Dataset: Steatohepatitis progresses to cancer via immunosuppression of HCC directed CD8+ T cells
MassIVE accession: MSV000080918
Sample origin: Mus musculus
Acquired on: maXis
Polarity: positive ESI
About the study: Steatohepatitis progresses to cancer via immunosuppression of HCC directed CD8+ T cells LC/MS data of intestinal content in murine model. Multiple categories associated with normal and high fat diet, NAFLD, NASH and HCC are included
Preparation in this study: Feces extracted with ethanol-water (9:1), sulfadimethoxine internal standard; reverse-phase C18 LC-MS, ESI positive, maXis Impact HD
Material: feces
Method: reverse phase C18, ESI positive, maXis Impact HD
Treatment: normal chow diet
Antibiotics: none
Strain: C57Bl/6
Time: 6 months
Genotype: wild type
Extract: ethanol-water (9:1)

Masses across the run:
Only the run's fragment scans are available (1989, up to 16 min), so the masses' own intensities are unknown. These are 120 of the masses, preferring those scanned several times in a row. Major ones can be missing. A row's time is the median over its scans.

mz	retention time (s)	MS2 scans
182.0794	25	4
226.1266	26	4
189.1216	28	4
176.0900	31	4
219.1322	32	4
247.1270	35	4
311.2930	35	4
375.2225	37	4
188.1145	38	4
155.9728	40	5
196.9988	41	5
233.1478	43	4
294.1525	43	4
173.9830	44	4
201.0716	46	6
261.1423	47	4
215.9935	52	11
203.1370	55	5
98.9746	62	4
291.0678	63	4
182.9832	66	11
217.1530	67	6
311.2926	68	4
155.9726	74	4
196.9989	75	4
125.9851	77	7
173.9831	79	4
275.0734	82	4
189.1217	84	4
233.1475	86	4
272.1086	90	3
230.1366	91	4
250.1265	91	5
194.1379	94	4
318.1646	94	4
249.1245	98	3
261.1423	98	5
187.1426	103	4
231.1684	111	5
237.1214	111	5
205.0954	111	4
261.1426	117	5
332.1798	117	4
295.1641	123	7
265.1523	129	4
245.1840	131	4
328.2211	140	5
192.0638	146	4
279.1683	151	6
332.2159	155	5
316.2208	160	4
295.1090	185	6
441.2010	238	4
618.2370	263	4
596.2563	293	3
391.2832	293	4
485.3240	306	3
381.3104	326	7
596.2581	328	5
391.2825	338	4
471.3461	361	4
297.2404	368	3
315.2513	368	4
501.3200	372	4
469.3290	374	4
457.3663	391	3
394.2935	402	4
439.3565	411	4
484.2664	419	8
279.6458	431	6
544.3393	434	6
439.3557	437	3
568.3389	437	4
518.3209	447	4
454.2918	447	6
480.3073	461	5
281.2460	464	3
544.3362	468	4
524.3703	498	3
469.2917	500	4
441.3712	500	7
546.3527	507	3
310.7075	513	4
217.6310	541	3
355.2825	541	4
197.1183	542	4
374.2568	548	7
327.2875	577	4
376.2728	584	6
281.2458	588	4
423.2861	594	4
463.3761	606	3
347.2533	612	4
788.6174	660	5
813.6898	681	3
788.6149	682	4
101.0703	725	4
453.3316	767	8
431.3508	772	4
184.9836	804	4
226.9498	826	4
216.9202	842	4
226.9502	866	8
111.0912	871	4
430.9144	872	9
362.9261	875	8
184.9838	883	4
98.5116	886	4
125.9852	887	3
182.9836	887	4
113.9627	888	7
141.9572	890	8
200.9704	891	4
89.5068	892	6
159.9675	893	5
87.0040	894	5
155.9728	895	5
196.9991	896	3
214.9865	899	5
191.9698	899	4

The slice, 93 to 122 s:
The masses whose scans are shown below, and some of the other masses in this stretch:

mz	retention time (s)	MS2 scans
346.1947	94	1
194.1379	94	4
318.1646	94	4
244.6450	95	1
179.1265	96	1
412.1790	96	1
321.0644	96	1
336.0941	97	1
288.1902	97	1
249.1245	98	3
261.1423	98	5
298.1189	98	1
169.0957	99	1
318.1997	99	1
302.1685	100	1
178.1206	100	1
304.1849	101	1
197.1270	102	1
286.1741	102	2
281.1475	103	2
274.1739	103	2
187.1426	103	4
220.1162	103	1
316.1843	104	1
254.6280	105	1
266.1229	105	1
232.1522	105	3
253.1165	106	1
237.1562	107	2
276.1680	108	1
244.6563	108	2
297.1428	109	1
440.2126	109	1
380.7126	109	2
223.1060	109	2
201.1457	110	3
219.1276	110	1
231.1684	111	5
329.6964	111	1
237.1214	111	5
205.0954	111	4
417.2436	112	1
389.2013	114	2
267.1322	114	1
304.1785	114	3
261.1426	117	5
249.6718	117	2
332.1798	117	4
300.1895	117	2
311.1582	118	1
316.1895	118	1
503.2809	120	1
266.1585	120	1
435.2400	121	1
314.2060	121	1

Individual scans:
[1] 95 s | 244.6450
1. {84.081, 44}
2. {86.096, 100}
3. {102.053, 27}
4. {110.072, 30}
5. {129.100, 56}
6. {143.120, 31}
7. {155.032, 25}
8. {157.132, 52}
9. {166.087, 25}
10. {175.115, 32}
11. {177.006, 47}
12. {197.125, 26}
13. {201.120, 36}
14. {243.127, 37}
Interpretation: Unknown.

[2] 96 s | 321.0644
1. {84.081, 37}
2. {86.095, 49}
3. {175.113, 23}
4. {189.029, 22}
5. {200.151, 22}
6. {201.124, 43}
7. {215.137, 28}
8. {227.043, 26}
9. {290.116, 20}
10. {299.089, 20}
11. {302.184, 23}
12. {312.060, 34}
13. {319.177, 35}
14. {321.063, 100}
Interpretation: Fragments with one fitting formula: 86.095 C5H12N+, 84.081 C5H10N+. Often a marker: 86.095 (leucine or isoleucine immonium), 84.081 (lysine or pipecolate immonium); isomers are possible.

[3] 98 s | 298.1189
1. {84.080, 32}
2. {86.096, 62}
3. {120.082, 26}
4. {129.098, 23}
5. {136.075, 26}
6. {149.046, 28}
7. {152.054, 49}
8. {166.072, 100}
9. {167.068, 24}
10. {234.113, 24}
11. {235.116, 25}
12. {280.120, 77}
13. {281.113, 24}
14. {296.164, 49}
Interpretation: Fragments with one fitting formula: 86.096 C5H12N+, 84.080 C5H10N+. Often a marker: 86.096 (leucine or isoleucine immonium), 84.080 (lysine or pipecolate immonium); isomers are possible.

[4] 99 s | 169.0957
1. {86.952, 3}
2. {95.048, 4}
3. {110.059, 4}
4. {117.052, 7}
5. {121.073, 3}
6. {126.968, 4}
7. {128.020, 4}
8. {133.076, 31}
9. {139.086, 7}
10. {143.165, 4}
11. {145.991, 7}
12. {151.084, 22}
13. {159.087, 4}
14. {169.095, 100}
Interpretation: Ion C8H13N2O2+, likely [M+H]+ of C8H12N2O2; structure open. Estimated probability 0.83.
Assigned peaks:
  95.048 = C6H7O+ loss of C2H6N2O
  110.059 = C6H8NO+ loss of C2H5NO
  133.076 = C8H9N2+ loss of 2 H2O
  139.086 = C7H11N2O+ loss of CH2O
  151.084 = C8H11N2O+ loss of H2O
  169.095 = precursor
Ranked candidates for C8H12N2O2 [M+H]+:
  2-[5-(2-hydroxyethyl)pyrazin-2-yl]ethanol, OCCc1cnc(CCO)cn1 11%
  Cc1cnc(CCO)c(CO)n1 (in silico) 3%
  OCc1cnc2n1CCCC2O (in silico) 3%
  other 83%

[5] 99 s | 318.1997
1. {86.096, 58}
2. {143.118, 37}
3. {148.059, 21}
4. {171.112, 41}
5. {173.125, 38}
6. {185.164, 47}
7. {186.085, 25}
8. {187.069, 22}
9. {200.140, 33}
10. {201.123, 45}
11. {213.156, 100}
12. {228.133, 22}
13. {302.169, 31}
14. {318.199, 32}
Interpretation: Tentative composition C14H28N3O5+. The call may need more than this one scan. Estimated probability 0.63.
Assigned peaks:
  86.096 = C5H12N+
  143.118 = C7H15N2O+
  148.059 = C5H10NO4+
  171.112 = C8H15N2O2+
  173.125 = C8H17N2O2+
  185.164 = C10H21N2O+
  186.085 = C7H12N3O3+
  187.069 = C7H11N2O4+
  201.123 = C9H17N2O3+
  213.156 = C11H21N2O2+
  228.133 = C10H18N3O3+ loss of C4H10O2
  302.169 = C13H24N3O5+ loss of CH4
  318.199 = precursor

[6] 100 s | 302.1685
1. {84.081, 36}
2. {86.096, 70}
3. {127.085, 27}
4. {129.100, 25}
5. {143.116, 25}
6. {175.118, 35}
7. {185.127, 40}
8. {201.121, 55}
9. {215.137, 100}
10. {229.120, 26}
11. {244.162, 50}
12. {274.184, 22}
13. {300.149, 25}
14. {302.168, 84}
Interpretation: Ion C13H24N3O5+, likely [M+H]+ of C13H23N3O5; structure open. Estimated probability 0.82.
Assigned peaks:
  84.081 = C5H10N+
  86.096 = C5H12N+
  127.085 = C6H11N2O+
  129.100 = C6H13N2O+
  143.116 = C7H15N2O+
  185.127 = C9H17N2O2+
  201.121 = C9H17N2O3+
  215.137 = C10H19N2O3+ loss of C3H5NO2
  244.162 = C11H22N3O3+ loss of C2H2O2
  302.168 = precursor

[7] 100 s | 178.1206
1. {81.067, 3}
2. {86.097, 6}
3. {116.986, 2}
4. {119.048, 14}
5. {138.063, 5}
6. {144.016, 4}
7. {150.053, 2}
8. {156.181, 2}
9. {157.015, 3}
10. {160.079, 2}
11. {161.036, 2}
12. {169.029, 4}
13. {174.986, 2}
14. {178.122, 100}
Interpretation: Tentative composition C11H16NO+. A better scan would help confirm this.

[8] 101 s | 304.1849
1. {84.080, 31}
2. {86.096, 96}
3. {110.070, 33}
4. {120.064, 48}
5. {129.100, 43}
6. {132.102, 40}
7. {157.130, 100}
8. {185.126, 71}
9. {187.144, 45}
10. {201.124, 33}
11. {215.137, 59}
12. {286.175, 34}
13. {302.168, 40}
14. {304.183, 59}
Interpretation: Ion C13H26N3O5+, likely [M+H]+ of C13H25N3O5; structure open. Estimated probability 0.88.
Assigned peaks:
  84.080 = C5H10N+
  86.096 = C5H12N+
  110.070 = C5H8N3+
  120.064 = C4H10NO3+
  129.100 = C6H13N2O+
  132.102 = C6H14NO2+
  185.126 = C9H17N2O2+
  187.144 = C9H19N2O2+
  215.137 = C10H19N2O3+ loss of C3H7NO2
  286.175 = C13H24N3O4+ loss of H2O
  304.183 = precursor

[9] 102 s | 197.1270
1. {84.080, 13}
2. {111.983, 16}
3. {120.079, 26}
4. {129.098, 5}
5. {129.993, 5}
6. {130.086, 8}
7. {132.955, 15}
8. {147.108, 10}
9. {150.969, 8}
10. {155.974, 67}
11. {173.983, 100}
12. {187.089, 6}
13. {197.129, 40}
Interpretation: Tentative composition C10H17N2O2+. A better scan would help confirm this. Much of the strong signal is not assigned to this ion.

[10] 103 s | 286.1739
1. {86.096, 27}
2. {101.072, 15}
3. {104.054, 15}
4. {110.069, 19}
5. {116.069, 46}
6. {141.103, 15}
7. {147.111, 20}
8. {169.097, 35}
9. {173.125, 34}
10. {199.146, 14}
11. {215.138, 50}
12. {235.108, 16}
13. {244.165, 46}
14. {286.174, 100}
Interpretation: Ion C13H24N3O4+, likely [M+H]+ of C13H23N3O4; structure open. A better scan would help confirm this. Estimated probability 0.87.
Assigned peaks:
  86.096 = C5H12N+
  110.069 = C5H8N3+
  116.069 = C5H10NO2+
  147.111 = C6H15N2O2+
  169.097 = C8H13N2O2+
  173.125 = C8H17N2O2+
  215.138 = C10H19N2O3+ loss of C3H5NO
  244.165 = C11H22N3O3+ loss of C2H2O
  286.174 = precursor

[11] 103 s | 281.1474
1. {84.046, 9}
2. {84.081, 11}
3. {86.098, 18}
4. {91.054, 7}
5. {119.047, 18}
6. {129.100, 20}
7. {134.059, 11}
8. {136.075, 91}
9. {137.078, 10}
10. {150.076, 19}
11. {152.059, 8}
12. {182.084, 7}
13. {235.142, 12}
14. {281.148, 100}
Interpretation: Tentatively Tyrosyl-Valine, CC(C)C(NC(=O)C(N)Cc1ccc(O)cc1)C(=O)O or a related isomer (C14H20N2O4, [M+H]+). Estimated probability 0.59. Class: Carboxylic acids and derivatives.
Assigned peaks:
  84.081 = C5H10N+
  86.098 = C5H12N+
  91.054 = C7H7+
  119.047 = C8H7O+
  129.100 = C6H13N2O+
  134.059 = C8H8NO+
  136.075 = C8H10NO+
  150.076 = C5H12NO4+
  235.142 = C13H19N2O2+ loss of CH2O2
  281.148 = precursor
Ranked candidates for C14H20N2O4 [M+H]+:
  Tyrosyl-Valine, CC(C)C(NC(=O)C(N)Cc1ccc(O)cc1)C(=O)O 22%
  other 78%

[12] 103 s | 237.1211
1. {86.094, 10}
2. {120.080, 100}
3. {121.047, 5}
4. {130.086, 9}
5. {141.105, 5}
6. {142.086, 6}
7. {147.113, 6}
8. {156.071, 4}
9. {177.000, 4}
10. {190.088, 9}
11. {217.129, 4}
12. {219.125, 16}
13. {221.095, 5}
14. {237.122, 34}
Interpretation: Tentative composition C12H17N2O3+. Estimated probability 0.59.
Assigned peaks:
  86.094 = C5H12N+
  120.080 = C8H10N+
  130.086 = C6H12NO2+
  142.086 = C7H12NO2+ loss of C5H5NO
  237.122 = precursor

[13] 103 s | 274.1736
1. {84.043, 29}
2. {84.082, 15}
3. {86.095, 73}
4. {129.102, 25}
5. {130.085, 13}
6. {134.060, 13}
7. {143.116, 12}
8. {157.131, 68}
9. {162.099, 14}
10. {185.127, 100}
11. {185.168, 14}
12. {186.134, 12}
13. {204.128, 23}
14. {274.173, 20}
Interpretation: Ion C12H24N3O4+, likely [M+H]+ of C12H23N3O4; structure open. A better scan would help confirm this. Estimated probability 0.77.
Assigned peaks:
  84.043 = C4H6NO+
  84.082 = C5H10N+
  86.095 = C5H12N+
  129.102 = C6H13N2O+
  130.085 = C6H12NO2+
  134.060 = C8H8NO+
  143.116 = C7H15N2O+
  157.131 = C8H17N2O+
  185.127 = C9H17N2O2+ loss of C3H7NO2
  274.173 = precursor
Ranked candidates for C12H23N3O4 [M+H]+:
  Leu-Ala-Ala, CC(C)CC(N)C(=O)NC(C)C(=O)NC(C)C(=O)O 15%
  Ala-Leu-Ala, CC(C)CC(NC(=O)C(C)N)C(=O)NC(C)C(=O)O 13%
  Ile-Ala-Ala, CCC(C)C(N)C(=O)NC(C)C(=O)NC(C)C(=O)O 10%
  Ala-Ile-Ala, CCC(C)C(NC(=O)C(C)N)C(=O)NC(C)C(=O)O 6%
  Ala-Ala-Leu, CC(C)CC(NC(=O)C(C)NC(=O)C(C)N)C(=O)O 3%
  other 53%

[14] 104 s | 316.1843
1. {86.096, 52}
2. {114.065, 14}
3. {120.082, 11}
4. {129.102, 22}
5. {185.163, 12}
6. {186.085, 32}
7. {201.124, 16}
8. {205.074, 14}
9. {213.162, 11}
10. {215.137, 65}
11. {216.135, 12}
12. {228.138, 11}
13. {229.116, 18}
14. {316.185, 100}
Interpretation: Ion C14H26N3O5+, likely [M+H]+ of C14H25N3O5; structure open. A better scan would help confirm this. Estimated probability 0.75.
Assigned peaks:
  86.096 = C5H12N+
  114.065 = C4H8N3O+
  129.102 = C6H13N2O+
  185.163 = C10H21N2O+
  186.085 = C7H12N3O3+
  201.124 = C9H17N2O3+
  215.137 = C10H19N2O3+
  229.116 = C10H17N2O4+ loss of C4H9NO
  316.185 = precursor
Ranked candidates for C14H25N3O5 [M+H]+:
  Ser-Leu-Pro, CC(C)CC(NC(=O)C(N)CO)C(=O)N1CCCC1C(=O)O 4%
  Ser-Ile-Pro, CCC(C)C(NC(=O)C(N)CO)C(=O)N1CCCC1C(=O)O 4%
  Leu-Ser-Pro, CC(C)CC(N)C(=O)NC(CO)C(=O)N1CCCC1C(=O)O 3%
  other 89%

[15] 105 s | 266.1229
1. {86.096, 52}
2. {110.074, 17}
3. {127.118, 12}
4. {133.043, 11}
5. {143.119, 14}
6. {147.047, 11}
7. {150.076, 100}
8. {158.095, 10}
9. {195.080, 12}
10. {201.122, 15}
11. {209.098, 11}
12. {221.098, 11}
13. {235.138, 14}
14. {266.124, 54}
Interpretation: Tentative composition C11H16N5O3+. A better scan would help confirm this. Estimated probability 0.86.
Assigned peaks:
  86.096 = C5H12N+
  150.076 = C6H8N5+
  266.124 = precursor

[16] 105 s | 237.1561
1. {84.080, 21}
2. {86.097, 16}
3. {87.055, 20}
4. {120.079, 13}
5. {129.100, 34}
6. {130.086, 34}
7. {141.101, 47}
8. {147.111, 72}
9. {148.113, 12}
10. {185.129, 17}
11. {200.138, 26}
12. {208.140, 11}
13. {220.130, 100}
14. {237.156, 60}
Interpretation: Tentative composition C13H21N2O2+. A better scan would help confirm this. Estimated probability 0.79.
Assigned peaks:
  84.080 = C5H10N+
  86.097 = C5H12N+
  87.055 = C3H7N2O+
  120.079 = C8H10N+
  129.100 = C6H13N2O+
  130.086 = C6H12NO2+
  141.101 = C7H13N2O+ loss of C6H8O
  147.111 = C6H15N2O2+ loss of C7H6
  220.130 = C13H18NO2+ loss of NH3
  237.156 = precursor

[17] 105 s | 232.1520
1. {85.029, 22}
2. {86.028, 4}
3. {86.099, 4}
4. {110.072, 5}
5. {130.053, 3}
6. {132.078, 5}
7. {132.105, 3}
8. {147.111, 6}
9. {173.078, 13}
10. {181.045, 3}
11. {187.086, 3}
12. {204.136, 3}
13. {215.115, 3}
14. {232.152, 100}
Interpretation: Tentative composition C11H22NO4+. Estimated probability 0.80.
Assigned peaks:
  85.029 = C4H5O2+
  132.078 = C9H10N+
  173.078 = C8H13O4+ loss of C3H9N
  232.152 = precursor

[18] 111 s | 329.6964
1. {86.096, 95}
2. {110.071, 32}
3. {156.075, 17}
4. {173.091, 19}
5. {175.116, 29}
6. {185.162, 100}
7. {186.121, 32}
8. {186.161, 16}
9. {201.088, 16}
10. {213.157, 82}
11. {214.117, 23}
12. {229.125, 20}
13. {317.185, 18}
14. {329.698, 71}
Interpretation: Fragments with one fitting formula: 86.096 C5H12N+. Often a marker: 86.096 (leucine or isoleucine immonium); isomers are possible.

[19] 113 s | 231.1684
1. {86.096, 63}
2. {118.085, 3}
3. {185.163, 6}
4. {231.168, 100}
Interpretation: Tentatively H-Ile-Val-OH, CCC(C)C(N)C(=O)NC(C(=O)O)C(C)C or a related isomer (C11H22N2O3, [M+H]+). Estimated probability 0.51. Class: Carboxylic acids and derivatives.
Assigned peaks:
  86.096 = C5H12N+
  118.085 = C5H12NO2+
  185.163 = C10H21N2O+ loss of CH2O2
  231.168 = precursor

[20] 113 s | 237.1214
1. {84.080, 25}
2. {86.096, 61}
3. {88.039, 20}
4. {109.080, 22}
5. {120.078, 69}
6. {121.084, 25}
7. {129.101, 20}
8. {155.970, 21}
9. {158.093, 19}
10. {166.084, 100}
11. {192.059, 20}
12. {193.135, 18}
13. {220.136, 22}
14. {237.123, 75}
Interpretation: Tentatively Ala-phe, CC(N)C(=O)NC(Cc1ccccc1)C(=O)O or a related isomer (C12H16N2O3, [M+H]+). Estimated probability 0.55. Class: Carboxylic acids and derivatives.
Assigned peaks:
  84.080 = C5H10N+
  86.096 = C5H12N+
  88.039 = C3H6NO2+
  129.101 = C6H13N2O+
  166.084 = C9H12NO2+ loss of C3H5NO
  237.123 = precursor
Ranked candidates for C12H16N2O3 [M+H]+:
  Ala-phe, CC(N)C(=O)NC(Cc1ccccc1)C(=O)O 22%
  beta-Ala-Phe, NCCC(=O)NC(Cc1ccccc1)C(=O)O 12%
  other 66%

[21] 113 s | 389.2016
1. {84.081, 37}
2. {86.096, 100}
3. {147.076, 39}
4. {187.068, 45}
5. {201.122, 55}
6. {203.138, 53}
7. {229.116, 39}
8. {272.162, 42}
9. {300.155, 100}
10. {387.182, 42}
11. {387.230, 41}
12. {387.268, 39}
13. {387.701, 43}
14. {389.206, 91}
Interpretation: Tentative formulas, best first: C16H29N4O7+, score 0.13. Fragments with one fitting formula: 86.096 C5H12N+, 84.081 C5H10N+. Often a marker: 86.096 (leucine or isoleucine immonium), 84.081 (lysine or pipecolate immonium); isomers are possible.

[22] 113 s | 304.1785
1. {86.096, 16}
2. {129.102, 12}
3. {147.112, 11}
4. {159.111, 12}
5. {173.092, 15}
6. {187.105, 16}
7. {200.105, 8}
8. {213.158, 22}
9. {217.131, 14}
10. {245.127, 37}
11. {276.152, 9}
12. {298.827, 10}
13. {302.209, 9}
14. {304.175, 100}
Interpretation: Tentative composition C15H22N5O2+. A better scan would help confirm this. Estimated probability 0.67.
Assigned peaks:
  86.096 = C5H12N+
  129.102 = C6H13N2O+
  147.112 = C6H15N2O2+
  159.111 = C7H15N2O2+
  200.105 = C13H14NO+
  217.131 = C13H17N2O+ loss of C2H5N3O
  245.127 = C14H17N2O2+ loss of CH5N3
  304.175 = precursor
Ranked candidates for C15H21N5O2 [M+H]+:
  N=C(N)NCCCC1NC(=O)C(Cc2ccccc2)NC1=O 47%
  other 53%

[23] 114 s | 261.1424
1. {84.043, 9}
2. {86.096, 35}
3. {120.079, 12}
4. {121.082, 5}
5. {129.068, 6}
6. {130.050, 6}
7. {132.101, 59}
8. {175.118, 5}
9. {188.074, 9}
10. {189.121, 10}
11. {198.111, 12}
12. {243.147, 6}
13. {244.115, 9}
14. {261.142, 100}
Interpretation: Tentatively gamma-Glutamylleucine, CC(C)CC(NC(=O)CCC(N)C(=O)O)C(=O)O or a related isomer (C11H20N2O5, [M+H]+). Estimated probability 0.51. Class: Carboxylic acids and derivatives.
Assigned peaks:
  84.043 = C4H6NO+
  86.096 = C5H12N+
  120.079 = C8H10N+
  129.068 = C10H9+
  130.050 = C5H8NO3+
  132.101 = C6H14NO2+
  189.121 = C8H17N2O3+ loss of C3H4O2
  198.111 = C10H16NO3+ loss of CH5NO2
  244.115 = C11H18NO5+ loss of NH3
  261.142 = precursor

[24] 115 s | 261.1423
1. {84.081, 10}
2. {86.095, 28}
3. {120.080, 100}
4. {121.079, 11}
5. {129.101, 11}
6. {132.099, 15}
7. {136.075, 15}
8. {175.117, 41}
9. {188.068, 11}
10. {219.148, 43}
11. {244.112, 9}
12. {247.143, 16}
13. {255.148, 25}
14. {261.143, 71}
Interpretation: Ion C11H21N2O5+, likely [M+H]+ of C11H20N2O5; structure open. Estimated probability 0.77. Class: Carboxylic acids and derivatives.
Assigned peaks:
  84.081 = C5H10N+
  86.095 = C5H12N+
  120.080 = C8H10N+
  129.101 = C6H13N2O+
  136.075 = C8H10NO+
  261.143 = precursor

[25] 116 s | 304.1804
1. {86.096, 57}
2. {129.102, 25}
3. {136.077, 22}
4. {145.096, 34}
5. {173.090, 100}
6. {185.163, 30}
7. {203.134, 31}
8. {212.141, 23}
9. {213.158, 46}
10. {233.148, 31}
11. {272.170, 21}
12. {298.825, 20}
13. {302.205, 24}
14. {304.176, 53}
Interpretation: Fragments with one fitting formula: 86.096 C5H12N+. Often a marker: 86.096 (leucine or isoleucine immonium); isomers are possible.

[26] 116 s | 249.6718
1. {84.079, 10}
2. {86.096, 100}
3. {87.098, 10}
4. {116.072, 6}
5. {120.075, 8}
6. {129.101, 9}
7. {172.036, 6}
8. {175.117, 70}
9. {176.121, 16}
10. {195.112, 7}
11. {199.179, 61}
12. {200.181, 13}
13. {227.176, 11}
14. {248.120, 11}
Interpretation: Unknown.

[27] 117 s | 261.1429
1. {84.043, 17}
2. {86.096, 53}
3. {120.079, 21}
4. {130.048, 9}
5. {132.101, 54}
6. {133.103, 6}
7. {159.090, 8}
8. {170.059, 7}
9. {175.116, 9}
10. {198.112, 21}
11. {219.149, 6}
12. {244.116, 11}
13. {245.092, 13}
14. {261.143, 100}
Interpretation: Tentatively gamma-Glutamylleucine, CC(C)CC(NC(=O)CCC(N)C(=O)O)C(=O)O or a related isomer (C11H20N2O5, [M+H]+). Estimated probability 0.53. Class: Carboxylic acids and derivatives.
Assigned peaks:
  84.043 = C4H6NO+
  86.096 = C5H12N+
  120.079 = C8H10N+
  130.048 = C5H8NO3+
  132.101 = C6H14NO2+
  159.090 = C10H11N2+
  198.112 = C10H16NO3+ loss of CH5NO2
  244.116 = C11H18NO5+ loss of NH3
  261.143 = precursor

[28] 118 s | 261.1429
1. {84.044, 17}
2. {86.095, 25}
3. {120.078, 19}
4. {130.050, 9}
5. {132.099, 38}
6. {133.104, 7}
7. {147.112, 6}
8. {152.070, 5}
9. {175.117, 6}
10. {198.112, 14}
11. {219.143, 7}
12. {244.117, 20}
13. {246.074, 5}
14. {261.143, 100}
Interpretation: Tentatively gamma-Glutamylleucine, CC(C)CC(NC(=O)CCC(N)C(=O)O)C(=O)O or a related isomer (C11H20N2O5, [M+H]+). Estimated probability 0.52. Class: Carboxylic acids and derivatives.
Assigned peaks:
  84.044 = C4H6NO+
  86.095 = C5H12N+
  120.078 = C8H10N+
  130.050 = C5H8NO3+
  132.099 = C6H14NO2+
  147.112 = C6H15N2O2+
  152.070 = C8H10NO2+
  198.112 = C10H16NO3+ loss of CH5NO2
  244.117 = C11H18NO5+ loss of NH3
  261.143 = precursor

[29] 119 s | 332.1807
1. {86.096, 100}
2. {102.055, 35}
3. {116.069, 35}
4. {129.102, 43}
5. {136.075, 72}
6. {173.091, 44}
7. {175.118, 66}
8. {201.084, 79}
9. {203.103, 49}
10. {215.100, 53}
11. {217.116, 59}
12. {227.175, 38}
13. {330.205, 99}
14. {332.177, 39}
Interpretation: Ion C14H26N3O6+, likely [M+H]+ of C14H25N3O6; structure open. A better scan would help confirm this. Estimated probability 0.91.
Assigned peaks:
  86.096 = C5H12N+
  102.055 = C4H8NO2+
  116.069 = C5H10NO2+
  129.102 = C6H13N2O+
  136.075 = C8H10NO+
  173.091 = C7H13N2O3+
  201.084 = C8H13N2O4+
  203.103 = C8H15N2O4+
  215.100 = C9H15N2O4+
  217.116 = C9H17N2O4+
  227.175 = C12H23N2O2+
  332.177 = precursor

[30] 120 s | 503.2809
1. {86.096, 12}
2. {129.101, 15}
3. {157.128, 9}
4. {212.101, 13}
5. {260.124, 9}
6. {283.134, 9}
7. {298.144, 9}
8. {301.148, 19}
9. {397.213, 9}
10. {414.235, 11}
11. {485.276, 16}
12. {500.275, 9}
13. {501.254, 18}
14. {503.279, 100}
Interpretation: Fragments with one fitting formula: 86.096 C5H12N+. Often a marker: 86.096 (leucine or isoleucine immonium); isomers are possible.

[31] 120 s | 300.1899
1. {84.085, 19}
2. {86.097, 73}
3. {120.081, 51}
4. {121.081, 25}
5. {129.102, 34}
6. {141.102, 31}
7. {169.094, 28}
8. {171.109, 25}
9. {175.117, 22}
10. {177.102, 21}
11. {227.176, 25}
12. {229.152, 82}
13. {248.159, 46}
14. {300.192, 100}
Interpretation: Ion C14H26N3O4+, likely [M+H]+ of C14H25N3O4; structure open. A better scan would help confirm this. Estimated probability 0.74.
Assigned peaks:
  86.097 = C5H12N+
  120.081 = C8H10N+
  129.102 = C6H13N2O+
  141.102 = C7H13N2O+
  169.094 = C8H13N2O2+
  227.176 = C12H23N2O2+ loss of C2H3NO2
  229.152 = C11H21N2O3+ loss of C3H5NO
  248.159 = C10H22N3O4+ loss of C4H4
  300.192 = precursor
Ranked candidates for C14H25N3O4 [M+H]+:
  Ala-Pro-Ile, CCC(C)C(NC(=O)C1CCCN1C(=O)C(C)N)C(=O)O 25%
  Ala-Pro-Leu, CC(C)CC(NC(=O)C1CCCN1C(=O)C(C)N)C(=O)O 11%
  Pro-Ala-Ile, CCC(C)C(NC(=O)C(C)NC(=O)C1CCCN1)C(=O)O 5%
  other 59%

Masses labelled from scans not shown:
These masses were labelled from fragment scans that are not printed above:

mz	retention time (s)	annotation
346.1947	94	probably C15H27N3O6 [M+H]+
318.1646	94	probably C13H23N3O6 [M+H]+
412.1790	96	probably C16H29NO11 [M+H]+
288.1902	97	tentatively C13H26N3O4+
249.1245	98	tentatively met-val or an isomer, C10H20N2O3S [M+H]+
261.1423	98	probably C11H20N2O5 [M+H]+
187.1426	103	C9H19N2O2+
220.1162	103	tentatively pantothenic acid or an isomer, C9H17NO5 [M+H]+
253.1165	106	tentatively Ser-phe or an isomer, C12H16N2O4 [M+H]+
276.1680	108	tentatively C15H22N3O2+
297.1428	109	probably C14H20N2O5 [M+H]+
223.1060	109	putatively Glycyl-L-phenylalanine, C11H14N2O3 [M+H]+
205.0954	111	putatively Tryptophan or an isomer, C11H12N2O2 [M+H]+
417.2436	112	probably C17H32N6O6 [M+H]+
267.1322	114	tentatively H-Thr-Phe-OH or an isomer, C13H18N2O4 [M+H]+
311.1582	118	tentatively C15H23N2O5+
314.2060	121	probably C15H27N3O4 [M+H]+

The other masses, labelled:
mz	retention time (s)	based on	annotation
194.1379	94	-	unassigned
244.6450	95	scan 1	unassigned
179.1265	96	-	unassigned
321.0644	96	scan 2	unassigned
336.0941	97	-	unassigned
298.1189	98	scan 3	unassigned
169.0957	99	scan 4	probably C8H12N2O2 [M+H]+
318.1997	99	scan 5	tentatively C14H28N3O5+
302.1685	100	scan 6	probably C13H23N3O5 [M+H]+
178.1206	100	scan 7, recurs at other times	tentatively C11H16NO+ (perhaps background, or a peak's tail)
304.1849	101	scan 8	probably C13H25N3O5 [M+H]+
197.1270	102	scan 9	tentatively C10H17N2O2+ (the spectrum may be mixed)
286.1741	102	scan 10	probably C13H23N3O4 [M+H]+
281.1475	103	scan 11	tentatively Tyrosyl-Valine or an isomer, C14H20N2O4 [M+H]+
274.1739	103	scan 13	probably C12H23N3O4 [M+H]+
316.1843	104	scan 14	probably C14H25N3O5 [M+H]+
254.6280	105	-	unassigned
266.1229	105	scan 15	tentatively C11H16N5O3+
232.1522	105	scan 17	tentatively C11H22NO4+
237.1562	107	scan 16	tentatively C13H21N2O2+
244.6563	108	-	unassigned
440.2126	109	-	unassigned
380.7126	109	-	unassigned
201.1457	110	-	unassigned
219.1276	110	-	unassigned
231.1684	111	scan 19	tentatively H-Ile-Val-OH or an isomer, C11H22N2O3 [M+H]+
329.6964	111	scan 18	unassigned
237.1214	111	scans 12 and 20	tentatively Ala-phe or an isomer, C12H16N2O3 [M+H]+
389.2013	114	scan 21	unassigned
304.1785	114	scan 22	tentatively C15H22N5O2+
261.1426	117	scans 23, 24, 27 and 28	tentatively gamma-Glutamylleucine or an isomer, C11H20N2O5 [M+H]+
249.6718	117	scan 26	unassigned
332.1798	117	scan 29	probably C14H25N3O6 [M+H]+
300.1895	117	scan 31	probably C14H25N3O4 [M+H]+
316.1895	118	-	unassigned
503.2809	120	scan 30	unassigned
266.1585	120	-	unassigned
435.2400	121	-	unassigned